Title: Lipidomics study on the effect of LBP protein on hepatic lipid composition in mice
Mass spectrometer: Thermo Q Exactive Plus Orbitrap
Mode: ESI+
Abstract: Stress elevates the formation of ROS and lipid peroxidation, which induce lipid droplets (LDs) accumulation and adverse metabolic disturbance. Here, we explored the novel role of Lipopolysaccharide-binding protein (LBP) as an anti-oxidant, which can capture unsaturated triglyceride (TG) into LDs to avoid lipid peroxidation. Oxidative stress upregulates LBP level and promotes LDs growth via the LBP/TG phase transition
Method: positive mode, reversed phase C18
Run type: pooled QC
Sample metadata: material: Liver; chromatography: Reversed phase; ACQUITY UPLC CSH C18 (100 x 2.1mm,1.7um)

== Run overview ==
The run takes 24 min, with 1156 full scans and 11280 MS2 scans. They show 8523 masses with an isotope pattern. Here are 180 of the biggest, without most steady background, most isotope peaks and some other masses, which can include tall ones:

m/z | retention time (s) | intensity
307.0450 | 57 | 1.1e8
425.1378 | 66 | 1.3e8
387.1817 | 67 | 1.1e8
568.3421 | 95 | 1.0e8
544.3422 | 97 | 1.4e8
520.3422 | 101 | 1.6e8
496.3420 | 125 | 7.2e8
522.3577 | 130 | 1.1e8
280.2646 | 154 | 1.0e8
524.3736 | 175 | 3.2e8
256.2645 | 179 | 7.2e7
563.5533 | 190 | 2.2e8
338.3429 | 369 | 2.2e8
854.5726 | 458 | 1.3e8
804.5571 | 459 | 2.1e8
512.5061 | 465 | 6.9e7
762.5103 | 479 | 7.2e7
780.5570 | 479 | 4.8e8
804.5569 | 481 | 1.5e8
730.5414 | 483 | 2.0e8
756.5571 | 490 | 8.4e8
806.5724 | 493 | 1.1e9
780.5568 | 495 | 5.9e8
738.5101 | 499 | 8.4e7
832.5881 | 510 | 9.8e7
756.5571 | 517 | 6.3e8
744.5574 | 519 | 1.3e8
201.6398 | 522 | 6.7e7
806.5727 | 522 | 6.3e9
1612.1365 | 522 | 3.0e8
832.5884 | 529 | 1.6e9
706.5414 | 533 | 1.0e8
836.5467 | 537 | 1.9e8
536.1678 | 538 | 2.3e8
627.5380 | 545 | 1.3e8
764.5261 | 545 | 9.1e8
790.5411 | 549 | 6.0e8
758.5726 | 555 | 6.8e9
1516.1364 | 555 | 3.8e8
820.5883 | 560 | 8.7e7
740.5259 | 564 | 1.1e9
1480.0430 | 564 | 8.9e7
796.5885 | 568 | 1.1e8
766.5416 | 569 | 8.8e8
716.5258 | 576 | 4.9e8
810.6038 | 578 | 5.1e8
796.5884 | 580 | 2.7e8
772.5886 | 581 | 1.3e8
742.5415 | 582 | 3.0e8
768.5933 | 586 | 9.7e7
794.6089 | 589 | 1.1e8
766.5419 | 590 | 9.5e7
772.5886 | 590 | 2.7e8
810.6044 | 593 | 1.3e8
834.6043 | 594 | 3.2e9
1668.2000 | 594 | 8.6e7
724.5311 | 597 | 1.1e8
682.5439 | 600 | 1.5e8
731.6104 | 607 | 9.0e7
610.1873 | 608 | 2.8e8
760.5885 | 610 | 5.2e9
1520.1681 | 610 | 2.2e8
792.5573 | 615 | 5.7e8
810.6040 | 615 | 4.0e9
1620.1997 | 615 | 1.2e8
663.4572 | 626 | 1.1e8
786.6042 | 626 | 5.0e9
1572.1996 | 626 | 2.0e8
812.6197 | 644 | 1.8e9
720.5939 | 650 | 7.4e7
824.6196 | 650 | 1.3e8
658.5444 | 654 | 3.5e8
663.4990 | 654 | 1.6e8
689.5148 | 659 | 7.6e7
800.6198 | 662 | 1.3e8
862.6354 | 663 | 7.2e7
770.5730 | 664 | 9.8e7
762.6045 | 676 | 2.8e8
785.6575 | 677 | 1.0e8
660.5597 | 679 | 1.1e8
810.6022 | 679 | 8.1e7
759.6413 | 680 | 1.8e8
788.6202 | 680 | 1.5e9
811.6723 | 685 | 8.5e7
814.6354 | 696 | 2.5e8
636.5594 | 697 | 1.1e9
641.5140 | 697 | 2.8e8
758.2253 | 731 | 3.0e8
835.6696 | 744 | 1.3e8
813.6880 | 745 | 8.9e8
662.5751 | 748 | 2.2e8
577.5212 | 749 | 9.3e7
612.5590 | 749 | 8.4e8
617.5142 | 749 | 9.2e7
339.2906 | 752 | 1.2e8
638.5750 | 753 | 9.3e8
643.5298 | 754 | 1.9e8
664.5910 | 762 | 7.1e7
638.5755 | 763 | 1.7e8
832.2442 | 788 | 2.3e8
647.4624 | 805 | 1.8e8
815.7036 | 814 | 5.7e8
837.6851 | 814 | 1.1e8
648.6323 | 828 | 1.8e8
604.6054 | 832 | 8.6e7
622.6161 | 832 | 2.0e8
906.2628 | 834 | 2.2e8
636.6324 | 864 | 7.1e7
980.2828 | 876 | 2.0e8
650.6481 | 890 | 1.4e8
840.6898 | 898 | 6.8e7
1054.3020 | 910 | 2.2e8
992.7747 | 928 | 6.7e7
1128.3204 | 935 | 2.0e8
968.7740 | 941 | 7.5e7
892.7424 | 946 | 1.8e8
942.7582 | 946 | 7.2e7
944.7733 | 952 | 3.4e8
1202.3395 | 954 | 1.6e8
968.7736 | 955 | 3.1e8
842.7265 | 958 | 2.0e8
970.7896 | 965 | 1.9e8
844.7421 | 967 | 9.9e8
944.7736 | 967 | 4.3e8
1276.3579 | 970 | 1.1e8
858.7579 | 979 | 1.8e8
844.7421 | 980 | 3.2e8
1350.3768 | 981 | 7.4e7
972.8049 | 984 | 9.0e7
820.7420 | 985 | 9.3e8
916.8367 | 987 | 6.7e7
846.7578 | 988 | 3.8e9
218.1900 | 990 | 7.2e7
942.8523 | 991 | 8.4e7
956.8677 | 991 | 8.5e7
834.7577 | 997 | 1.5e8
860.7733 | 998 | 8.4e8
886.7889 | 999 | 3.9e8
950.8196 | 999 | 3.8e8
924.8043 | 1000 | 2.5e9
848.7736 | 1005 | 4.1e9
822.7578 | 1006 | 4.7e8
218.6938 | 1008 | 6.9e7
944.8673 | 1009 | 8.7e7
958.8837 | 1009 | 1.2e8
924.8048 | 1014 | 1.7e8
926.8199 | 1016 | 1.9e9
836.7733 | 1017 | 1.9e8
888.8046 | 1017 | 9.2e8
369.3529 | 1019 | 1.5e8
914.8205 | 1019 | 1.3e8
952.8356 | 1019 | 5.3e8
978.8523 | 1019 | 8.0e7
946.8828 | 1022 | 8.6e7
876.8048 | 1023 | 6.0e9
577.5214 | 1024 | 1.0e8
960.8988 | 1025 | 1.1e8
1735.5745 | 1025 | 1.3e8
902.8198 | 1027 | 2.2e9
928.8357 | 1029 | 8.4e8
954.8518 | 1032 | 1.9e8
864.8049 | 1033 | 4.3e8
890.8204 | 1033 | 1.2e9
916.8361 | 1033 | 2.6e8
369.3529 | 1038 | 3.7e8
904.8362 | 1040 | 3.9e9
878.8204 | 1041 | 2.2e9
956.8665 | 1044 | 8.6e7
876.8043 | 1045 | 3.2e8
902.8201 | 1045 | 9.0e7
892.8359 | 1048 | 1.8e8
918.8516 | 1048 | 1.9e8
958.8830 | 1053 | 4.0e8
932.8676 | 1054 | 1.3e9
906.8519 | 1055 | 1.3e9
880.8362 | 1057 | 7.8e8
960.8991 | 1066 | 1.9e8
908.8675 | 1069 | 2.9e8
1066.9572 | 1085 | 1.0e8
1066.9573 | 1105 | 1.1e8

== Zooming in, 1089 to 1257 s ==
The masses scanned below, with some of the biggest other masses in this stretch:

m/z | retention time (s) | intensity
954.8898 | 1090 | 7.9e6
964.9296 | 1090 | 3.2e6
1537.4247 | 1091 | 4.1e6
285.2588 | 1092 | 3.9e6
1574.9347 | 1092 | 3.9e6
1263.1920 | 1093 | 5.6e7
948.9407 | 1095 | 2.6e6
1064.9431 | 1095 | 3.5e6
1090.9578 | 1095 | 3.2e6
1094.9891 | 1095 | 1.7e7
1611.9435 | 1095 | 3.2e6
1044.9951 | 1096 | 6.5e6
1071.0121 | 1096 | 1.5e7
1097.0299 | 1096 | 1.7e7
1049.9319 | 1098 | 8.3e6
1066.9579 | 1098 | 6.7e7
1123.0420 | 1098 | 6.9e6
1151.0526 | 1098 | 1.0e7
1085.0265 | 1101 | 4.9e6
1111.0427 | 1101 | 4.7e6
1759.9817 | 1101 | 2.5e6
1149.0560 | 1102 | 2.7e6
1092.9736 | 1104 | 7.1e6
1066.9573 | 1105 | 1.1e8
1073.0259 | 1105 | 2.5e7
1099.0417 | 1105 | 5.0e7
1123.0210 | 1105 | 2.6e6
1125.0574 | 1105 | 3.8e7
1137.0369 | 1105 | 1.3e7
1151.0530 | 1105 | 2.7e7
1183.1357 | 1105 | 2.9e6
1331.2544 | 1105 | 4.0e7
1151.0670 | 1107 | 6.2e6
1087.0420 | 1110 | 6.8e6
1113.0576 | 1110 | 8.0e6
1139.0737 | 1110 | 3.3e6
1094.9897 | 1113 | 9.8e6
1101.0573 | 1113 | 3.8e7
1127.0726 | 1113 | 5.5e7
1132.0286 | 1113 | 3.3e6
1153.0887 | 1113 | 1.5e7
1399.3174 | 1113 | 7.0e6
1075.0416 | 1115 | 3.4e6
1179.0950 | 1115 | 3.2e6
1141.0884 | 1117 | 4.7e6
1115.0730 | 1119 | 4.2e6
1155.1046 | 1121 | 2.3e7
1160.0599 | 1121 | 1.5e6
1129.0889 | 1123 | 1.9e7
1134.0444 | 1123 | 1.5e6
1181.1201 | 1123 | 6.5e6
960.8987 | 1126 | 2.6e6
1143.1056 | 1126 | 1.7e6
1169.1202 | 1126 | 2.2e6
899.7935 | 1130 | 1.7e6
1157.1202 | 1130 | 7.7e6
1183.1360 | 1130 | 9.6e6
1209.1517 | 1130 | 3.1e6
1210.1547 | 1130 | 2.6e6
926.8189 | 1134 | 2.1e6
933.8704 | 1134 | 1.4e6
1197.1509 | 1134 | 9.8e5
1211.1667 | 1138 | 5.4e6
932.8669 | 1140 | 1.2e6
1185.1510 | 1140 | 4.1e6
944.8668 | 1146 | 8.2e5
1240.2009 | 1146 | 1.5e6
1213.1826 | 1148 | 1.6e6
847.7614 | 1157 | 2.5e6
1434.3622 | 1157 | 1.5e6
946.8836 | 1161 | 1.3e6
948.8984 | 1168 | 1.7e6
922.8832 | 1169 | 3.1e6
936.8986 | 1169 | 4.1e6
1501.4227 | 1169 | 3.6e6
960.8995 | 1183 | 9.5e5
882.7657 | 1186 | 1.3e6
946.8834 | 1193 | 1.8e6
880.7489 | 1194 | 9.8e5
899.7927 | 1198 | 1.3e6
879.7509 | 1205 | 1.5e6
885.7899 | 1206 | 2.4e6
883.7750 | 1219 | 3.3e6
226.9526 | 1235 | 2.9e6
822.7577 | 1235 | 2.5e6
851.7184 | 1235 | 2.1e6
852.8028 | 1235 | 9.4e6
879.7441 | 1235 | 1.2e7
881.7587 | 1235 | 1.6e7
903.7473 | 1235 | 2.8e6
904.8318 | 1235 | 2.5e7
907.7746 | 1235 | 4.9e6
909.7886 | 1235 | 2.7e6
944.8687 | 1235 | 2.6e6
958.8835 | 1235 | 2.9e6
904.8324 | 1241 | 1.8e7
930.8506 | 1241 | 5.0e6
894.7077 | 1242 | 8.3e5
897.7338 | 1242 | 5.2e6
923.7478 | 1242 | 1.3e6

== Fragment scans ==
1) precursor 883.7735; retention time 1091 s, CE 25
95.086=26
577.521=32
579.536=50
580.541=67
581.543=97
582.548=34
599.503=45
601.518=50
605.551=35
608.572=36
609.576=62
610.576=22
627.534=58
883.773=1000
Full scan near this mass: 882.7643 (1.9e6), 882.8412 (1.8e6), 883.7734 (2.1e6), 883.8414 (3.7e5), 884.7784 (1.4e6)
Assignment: By mass alone: 95.086 C7H11+.

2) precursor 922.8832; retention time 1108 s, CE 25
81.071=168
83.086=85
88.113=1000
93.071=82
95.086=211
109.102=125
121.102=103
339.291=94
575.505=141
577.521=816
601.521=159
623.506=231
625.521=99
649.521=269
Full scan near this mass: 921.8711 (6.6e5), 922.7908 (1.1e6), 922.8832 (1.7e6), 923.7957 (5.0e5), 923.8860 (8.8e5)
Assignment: Tentative composition C58H116NO6+. Much of the strong signal is not assigned to this ion.

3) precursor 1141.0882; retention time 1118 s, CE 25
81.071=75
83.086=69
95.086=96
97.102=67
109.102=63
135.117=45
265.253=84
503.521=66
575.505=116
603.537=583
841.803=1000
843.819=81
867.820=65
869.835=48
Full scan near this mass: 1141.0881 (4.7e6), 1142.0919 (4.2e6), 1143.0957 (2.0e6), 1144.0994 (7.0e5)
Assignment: By mass alone: 109.102 C8H13+, 97.102 C7H13+, 95.086 C7H11+, 83.086 C6H11+, 81.071 C6H9+.

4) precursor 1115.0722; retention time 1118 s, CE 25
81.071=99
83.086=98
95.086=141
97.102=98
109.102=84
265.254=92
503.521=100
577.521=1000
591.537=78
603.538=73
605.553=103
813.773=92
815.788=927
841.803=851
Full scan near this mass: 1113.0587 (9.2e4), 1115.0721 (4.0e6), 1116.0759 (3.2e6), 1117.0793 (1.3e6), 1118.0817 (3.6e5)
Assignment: The ion is C72H140NO6+.

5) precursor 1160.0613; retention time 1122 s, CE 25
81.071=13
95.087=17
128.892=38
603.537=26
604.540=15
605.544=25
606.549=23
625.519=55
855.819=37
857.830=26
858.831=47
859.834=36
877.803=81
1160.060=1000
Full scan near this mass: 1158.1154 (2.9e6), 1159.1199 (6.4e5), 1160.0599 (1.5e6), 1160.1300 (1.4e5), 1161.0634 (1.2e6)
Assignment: Tentative composition C77H139O6+. This ion alone may not settle the call.

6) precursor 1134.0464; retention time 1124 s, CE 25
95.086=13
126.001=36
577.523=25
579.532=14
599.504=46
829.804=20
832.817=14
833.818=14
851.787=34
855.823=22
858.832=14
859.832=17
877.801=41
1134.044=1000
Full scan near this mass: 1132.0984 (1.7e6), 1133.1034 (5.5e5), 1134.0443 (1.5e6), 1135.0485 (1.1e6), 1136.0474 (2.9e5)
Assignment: The ion is C73H138NaO6+. This ion alone may not settle the call.

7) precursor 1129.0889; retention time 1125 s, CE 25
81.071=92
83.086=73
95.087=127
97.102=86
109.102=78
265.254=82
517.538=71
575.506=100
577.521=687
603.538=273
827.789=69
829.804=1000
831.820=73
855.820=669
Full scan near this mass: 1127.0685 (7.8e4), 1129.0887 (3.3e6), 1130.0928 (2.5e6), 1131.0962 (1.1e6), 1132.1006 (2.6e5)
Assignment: Ion C73H142NO6+, likely [M+NH4]+ of C73H138O6; structure open.

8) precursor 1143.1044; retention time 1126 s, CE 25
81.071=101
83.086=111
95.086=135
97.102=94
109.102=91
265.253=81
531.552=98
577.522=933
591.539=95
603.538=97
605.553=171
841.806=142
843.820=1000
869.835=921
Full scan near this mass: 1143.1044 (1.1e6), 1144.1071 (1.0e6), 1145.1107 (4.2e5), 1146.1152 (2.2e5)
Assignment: By mass alone: 109.102 C8H13+, 97.102 C7H13+, 95.086 C7H11+, 83.086 C6H11+, 81.071 C6H9+.

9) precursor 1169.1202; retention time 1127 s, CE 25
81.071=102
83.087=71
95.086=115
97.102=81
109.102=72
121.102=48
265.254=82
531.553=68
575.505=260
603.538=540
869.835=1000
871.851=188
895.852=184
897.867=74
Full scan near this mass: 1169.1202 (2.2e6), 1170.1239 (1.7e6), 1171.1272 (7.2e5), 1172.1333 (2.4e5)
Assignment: Tentative composition C76H146NO6+.

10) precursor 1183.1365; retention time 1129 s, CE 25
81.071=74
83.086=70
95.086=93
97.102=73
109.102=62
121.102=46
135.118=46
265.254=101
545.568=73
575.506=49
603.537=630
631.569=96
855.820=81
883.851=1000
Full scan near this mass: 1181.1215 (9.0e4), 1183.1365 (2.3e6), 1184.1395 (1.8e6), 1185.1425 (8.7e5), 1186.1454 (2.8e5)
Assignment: The ion is C77H148NO6+.

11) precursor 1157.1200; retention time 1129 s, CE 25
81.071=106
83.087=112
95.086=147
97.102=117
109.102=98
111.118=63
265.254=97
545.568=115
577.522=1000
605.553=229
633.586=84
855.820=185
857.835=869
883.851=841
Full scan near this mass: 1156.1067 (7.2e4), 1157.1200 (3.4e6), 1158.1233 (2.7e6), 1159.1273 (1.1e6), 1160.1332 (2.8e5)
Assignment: The ion is C75H146NO6+.

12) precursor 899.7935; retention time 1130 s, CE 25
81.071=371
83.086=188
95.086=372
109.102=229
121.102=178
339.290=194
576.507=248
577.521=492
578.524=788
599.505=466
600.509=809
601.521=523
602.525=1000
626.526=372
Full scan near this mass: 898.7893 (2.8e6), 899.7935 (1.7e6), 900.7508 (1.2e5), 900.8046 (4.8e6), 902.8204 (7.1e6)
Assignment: The ion is C57H104NO6+. The selected precursor is its M+1 isotope peak.

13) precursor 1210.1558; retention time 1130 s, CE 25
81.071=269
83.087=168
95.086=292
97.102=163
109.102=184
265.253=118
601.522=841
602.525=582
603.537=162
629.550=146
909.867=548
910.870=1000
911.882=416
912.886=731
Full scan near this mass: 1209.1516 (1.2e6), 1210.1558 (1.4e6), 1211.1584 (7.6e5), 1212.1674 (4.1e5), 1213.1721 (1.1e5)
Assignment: By mass alone: 109.102 C8H13+, 97.102 C7H13+, 95.086 C7H11+, 83.087 C6H11+, 81.071 C6H9+.

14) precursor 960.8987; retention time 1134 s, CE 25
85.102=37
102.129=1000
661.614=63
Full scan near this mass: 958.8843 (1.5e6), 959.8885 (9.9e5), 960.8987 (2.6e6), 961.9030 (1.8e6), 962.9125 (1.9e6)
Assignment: Tentative composition C61H118NO6+.

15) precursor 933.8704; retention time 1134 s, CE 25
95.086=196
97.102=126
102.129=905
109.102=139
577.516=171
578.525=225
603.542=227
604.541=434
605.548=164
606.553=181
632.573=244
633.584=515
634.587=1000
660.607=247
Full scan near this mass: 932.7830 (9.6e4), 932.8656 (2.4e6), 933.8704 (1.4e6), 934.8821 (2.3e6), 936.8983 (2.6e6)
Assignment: The ion is C59H114NO6+. The selected precursor is its M+1 isotope peak.

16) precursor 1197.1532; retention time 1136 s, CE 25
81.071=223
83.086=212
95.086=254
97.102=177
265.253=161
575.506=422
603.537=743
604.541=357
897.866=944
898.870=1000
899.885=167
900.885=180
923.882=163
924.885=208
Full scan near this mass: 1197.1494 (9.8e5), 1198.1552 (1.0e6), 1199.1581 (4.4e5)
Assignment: By mass alone: 97.102 C7H13+, 95.086 C7H11+, 83.086 C6H11+, 81.071 C6H9+.

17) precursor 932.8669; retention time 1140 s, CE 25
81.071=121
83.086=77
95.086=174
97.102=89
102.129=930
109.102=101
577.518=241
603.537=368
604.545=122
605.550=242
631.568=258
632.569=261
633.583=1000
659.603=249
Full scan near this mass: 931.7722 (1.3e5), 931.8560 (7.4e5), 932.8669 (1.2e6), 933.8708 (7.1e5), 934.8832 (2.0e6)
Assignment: The ion is C59H114NO6+.

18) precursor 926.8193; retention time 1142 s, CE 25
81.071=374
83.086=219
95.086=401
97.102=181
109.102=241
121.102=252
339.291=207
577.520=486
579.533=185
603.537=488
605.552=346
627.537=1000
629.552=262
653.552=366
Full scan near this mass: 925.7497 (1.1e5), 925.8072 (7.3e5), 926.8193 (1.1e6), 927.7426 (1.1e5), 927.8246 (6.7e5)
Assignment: Ion C59H108NO6+, likely [M+NH4]+ of C59H104O6; structure open.
Annotated peaks:
- m/z 81.071 C6H9+
- m/z 83.086 C6H11+
- m/z 95.086 C7H11+
- m/z 97.102 C7H13+
- m/z 109.102 C8H13+
- m/z 339.291 C21H39O3+
- m/z 627.537 C41H71O4+

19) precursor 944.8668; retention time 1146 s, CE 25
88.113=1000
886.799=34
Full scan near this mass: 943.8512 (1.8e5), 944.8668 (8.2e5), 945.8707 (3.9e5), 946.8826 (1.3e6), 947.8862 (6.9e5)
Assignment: Tentative composition C60H114NO6+.

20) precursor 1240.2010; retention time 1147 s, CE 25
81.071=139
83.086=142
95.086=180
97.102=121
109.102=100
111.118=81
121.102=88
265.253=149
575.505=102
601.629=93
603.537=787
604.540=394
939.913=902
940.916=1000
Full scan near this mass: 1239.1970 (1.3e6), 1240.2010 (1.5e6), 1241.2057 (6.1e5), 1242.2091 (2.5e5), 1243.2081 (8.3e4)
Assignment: By mass alone: 111.118 C8H15+, 109.102 C8H13+, 97.102 C7H13+, 95.086 C7H11+, 83.086 C6H11+, 81.071 C6H9+.

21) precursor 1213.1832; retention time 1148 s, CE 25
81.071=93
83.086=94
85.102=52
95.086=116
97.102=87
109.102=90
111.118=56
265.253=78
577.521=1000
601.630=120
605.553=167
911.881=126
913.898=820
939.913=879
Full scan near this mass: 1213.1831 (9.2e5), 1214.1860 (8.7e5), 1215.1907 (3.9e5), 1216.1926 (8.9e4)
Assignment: By mass alone: 111.118 C8H15+, 109.102 C8H13+, 97.102 C7H13+, 95.086 C7H11+, 85.102 C6H13+, 83.086 C6H11+, 81.071 C6H9+.

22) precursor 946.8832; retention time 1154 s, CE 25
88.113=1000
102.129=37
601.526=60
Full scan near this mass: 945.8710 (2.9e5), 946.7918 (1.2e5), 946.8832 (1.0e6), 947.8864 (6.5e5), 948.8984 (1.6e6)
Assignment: Tentative composition C60H116NO6+. A better scan would help confirm this.

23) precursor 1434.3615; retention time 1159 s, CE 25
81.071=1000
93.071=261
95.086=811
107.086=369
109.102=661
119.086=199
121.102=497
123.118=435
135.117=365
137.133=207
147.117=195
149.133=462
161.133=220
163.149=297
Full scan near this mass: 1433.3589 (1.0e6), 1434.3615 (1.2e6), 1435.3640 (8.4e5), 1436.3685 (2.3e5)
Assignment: By mass alone: 163.149 C12H19+, 137.133 C10H17+, 135.117 C10H15+, 123.118 C9H15+, 119.086 C9H11+, 109.102 C8H13+, 107.086 C8H11+, 95.086 C7H11+, 93.071 C7H9+, 81.071 C6H9+.

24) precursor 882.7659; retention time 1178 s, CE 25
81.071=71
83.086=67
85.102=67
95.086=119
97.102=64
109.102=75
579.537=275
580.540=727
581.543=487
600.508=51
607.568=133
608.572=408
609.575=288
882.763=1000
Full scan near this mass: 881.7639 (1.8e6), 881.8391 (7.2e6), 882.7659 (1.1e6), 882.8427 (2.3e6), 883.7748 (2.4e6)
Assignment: The ion is C55H102NaO6+. The selected precursor is its M+1 isotope peak. The spectrum may be mixed.

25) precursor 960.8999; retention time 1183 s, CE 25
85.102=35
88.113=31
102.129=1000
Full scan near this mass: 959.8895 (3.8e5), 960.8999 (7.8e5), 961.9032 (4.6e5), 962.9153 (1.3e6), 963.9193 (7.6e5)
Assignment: Tentative composition C61H118NO6+.

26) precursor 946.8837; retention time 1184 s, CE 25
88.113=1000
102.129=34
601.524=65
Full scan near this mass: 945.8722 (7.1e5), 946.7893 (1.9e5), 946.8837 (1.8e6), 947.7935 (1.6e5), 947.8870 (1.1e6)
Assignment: Tentative composition C60H116NO6+. A better scan would help confirm this.

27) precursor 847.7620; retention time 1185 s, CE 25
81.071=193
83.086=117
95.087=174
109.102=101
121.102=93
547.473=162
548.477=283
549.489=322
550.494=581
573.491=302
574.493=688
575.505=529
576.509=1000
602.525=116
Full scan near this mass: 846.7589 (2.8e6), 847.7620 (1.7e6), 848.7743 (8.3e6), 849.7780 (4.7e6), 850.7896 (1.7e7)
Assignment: The ion is C53H100NO6+. The selected precursor is its M+1 isotope peak.

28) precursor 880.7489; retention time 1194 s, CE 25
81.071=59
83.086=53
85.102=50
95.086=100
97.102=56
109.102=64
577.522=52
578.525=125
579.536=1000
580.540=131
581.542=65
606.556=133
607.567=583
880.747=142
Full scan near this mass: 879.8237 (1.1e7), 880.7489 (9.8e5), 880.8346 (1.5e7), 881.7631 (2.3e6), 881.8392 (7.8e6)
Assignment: By mass alone: 109.102 C8H13+, 97.102 C7H13+, 95.086 C7H11+, 85.102 C6H13+, 83.086 C6H11+, 81.071 C6H9+. The spectrum may be mixed.

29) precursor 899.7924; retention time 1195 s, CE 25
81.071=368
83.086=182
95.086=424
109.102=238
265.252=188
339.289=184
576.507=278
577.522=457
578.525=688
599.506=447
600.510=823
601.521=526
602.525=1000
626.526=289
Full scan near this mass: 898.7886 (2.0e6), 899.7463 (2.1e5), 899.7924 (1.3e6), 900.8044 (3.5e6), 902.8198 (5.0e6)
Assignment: The ion is C57H104NO6+. The selected precursor is its M+1 isotope peak.

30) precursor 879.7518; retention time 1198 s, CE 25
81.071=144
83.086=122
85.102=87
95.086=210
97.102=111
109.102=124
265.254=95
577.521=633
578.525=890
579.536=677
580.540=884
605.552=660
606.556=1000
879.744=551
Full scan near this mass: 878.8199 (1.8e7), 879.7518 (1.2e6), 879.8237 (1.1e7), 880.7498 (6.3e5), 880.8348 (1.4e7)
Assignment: By mass alone: 109.102 C8H13+, 97.102 C7H13+, 95.086 C7H11+, 85.102 C6H13+, 83.086 C6H11+, 81.071 C6H9+. The spectrum may be mixed.

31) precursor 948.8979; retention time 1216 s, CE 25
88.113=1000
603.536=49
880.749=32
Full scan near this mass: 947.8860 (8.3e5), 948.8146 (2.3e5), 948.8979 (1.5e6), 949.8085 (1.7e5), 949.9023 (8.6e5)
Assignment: Tentative composition C60H118NO6+. A better scan would help confirm this.

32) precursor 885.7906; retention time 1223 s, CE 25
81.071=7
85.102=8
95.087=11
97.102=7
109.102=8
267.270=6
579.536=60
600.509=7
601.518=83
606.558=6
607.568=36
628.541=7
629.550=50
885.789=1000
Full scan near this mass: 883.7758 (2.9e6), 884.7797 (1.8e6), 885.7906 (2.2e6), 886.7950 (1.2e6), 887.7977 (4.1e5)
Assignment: By mass alone: 109.102 C8H13+, 97.102 C7H13+, 95.087 C7H11+, 85.102 C6H13+, 81.071 C6H9+.

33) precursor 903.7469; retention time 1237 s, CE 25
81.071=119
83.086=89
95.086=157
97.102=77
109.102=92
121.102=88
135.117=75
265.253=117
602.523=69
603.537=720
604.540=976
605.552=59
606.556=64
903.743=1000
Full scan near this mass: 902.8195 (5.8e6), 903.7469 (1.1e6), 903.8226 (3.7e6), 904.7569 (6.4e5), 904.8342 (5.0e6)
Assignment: By mass alone: 135.117 C10H15+, 109.102 C8H13+, 97.102 C7H13+, 95.086 C7H11+, 83.086 C6H11+, 81.071 C6H9+. The spectrum may be mixed.

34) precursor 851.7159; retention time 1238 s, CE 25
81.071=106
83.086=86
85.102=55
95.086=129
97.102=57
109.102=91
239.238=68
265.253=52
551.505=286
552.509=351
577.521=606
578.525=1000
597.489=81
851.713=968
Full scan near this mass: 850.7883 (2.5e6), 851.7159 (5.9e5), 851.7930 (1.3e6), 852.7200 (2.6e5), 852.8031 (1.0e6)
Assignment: Tentative composition C53H96NaO6+. This ion alone may not settle the call. The spectrum may be mixed.

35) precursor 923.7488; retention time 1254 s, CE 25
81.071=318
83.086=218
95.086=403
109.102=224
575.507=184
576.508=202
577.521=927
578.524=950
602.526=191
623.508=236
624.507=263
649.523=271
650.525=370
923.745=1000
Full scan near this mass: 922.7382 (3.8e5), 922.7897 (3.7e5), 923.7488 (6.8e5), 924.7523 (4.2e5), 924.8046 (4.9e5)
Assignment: By mass alone: 109.102 C8H13+, 95.086 C7H11+, 83.086 C6H11+, 81.071 C6H9+.

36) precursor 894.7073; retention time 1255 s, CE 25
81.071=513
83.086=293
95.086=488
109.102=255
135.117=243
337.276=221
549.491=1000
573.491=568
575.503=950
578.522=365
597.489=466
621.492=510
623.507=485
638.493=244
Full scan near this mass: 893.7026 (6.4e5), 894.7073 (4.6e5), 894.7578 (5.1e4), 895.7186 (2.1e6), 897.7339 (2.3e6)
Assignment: By mass alone: 135.117 C10H15+, 109.102 C8H13+, 95.086 C7H11+, 83.086 C6H11+, 81.071 C6H9+.

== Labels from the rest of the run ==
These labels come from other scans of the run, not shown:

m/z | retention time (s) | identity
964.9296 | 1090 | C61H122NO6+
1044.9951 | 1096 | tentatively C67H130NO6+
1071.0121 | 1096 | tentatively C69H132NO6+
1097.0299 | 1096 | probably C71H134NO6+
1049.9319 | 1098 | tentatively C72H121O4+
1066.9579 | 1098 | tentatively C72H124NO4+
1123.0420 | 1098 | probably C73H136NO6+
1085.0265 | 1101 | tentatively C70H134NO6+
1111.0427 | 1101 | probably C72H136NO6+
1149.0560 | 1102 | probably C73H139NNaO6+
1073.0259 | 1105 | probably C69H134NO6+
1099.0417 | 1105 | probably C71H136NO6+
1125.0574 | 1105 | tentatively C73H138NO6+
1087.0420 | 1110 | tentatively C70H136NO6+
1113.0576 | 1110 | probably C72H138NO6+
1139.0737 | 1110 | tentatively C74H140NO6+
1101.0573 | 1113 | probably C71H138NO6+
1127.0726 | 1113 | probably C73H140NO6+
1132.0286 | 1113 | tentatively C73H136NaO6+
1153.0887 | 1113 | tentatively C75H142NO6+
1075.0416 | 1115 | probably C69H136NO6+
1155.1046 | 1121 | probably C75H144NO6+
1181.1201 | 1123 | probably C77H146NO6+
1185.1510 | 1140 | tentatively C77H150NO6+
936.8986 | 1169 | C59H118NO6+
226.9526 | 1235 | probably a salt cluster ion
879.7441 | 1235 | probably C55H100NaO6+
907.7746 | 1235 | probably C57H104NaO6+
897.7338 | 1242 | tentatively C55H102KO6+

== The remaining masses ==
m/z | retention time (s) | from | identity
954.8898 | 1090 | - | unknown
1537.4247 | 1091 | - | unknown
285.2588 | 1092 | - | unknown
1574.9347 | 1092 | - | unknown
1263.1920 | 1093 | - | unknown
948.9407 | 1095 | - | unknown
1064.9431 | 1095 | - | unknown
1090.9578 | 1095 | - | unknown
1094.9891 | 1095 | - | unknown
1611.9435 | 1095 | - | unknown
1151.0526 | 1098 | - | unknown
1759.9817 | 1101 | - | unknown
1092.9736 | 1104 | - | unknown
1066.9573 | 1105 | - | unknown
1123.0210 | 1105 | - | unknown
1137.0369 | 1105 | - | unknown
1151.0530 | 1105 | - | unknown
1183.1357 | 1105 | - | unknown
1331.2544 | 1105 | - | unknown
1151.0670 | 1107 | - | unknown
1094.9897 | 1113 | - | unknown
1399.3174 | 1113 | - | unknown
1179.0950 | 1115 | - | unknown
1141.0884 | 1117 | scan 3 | unknown
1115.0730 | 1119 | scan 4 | probably C72H140NO6+
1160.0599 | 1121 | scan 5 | tentatively C77H139O6+
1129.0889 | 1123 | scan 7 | probably C73H138O6 [M+NH4]+
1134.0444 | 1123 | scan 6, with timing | probably [M+Na]+ of the molecule that gives 1129.0889 (C73H138O6)
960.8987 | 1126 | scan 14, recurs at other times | tentatively C61H118NO6+ (perhaps background, or a peak's tail)
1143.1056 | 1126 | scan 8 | unknown
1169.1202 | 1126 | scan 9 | tentatively C76H146NO6+
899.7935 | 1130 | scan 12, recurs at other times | perhaps an isotope peak of C57H104NO6+ (perhaps background, or a peak's tail)
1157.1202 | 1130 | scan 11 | probably C75H146NO6+
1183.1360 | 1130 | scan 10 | probably C77H148NO6+
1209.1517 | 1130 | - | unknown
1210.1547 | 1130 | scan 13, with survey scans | probably an isotope peak of 1209.1517
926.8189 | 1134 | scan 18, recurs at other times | probably C59H104O6 [M+NH4]+ (perhaps background, or a peak's tail)
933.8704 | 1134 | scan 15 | perhaps an isotope peak of C59H114NO6+
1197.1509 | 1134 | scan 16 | unknown
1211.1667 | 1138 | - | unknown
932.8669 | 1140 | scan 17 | probably C59H114NO6+
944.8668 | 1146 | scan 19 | tentatively C60H114NO6+
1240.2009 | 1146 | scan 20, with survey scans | probably an isotope peak of 1239.1973
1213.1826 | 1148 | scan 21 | unknown
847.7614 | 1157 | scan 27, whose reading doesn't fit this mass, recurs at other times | unknown (perhaps background, or a peak's tail)
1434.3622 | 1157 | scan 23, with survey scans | probably an isotope peak of 1433.3595
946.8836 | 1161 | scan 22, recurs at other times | tentatively C60H116NO6+ (perhaps background, or a peak's tail)
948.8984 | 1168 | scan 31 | tentatively C60H118NO6+
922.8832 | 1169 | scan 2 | tentatively C58H116NO6+ (the spectrum may be mixed)
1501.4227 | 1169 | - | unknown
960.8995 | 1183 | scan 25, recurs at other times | tentatively C61H118NO6+ (perhaps background, or a peak's tail)
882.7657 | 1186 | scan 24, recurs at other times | perhaps an isotope peak of C55H102NaO6+ (perhaps background, or a peak's tail)
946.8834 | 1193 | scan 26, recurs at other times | tentatively C60H116NO6+ (perhaps background, or a peak's tail)
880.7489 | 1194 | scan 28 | unknown
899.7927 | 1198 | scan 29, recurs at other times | perhaps an isotope peak of C57H104NO6+ (perhaps background, or a peak's tail)
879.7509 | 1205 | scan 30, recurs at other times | unknown (perhaps background, or a peak's tail)
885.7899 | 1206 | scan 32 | unknown
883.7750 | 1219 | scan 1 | unknown
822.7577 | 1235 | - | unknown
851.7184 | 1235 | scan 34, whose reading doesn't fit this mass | unknown
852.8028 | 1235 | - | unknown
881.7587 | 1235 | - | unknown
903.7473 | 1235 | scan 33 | unknown
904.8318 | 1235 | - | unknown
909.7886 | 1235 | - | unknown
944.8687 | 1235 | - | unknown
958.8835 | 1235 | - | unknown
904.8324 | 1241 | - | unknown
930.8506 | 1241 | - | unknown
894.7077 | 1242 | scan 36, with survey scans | probably an isotope peak of 893.7028
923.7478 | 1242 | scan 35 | unknown

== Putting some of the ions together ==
- At 1123 s, 2 masses probably come from one molecule, C73H138O6: 1129.0889 [M+NH4]+ and 1134.0444 [M+Na]+.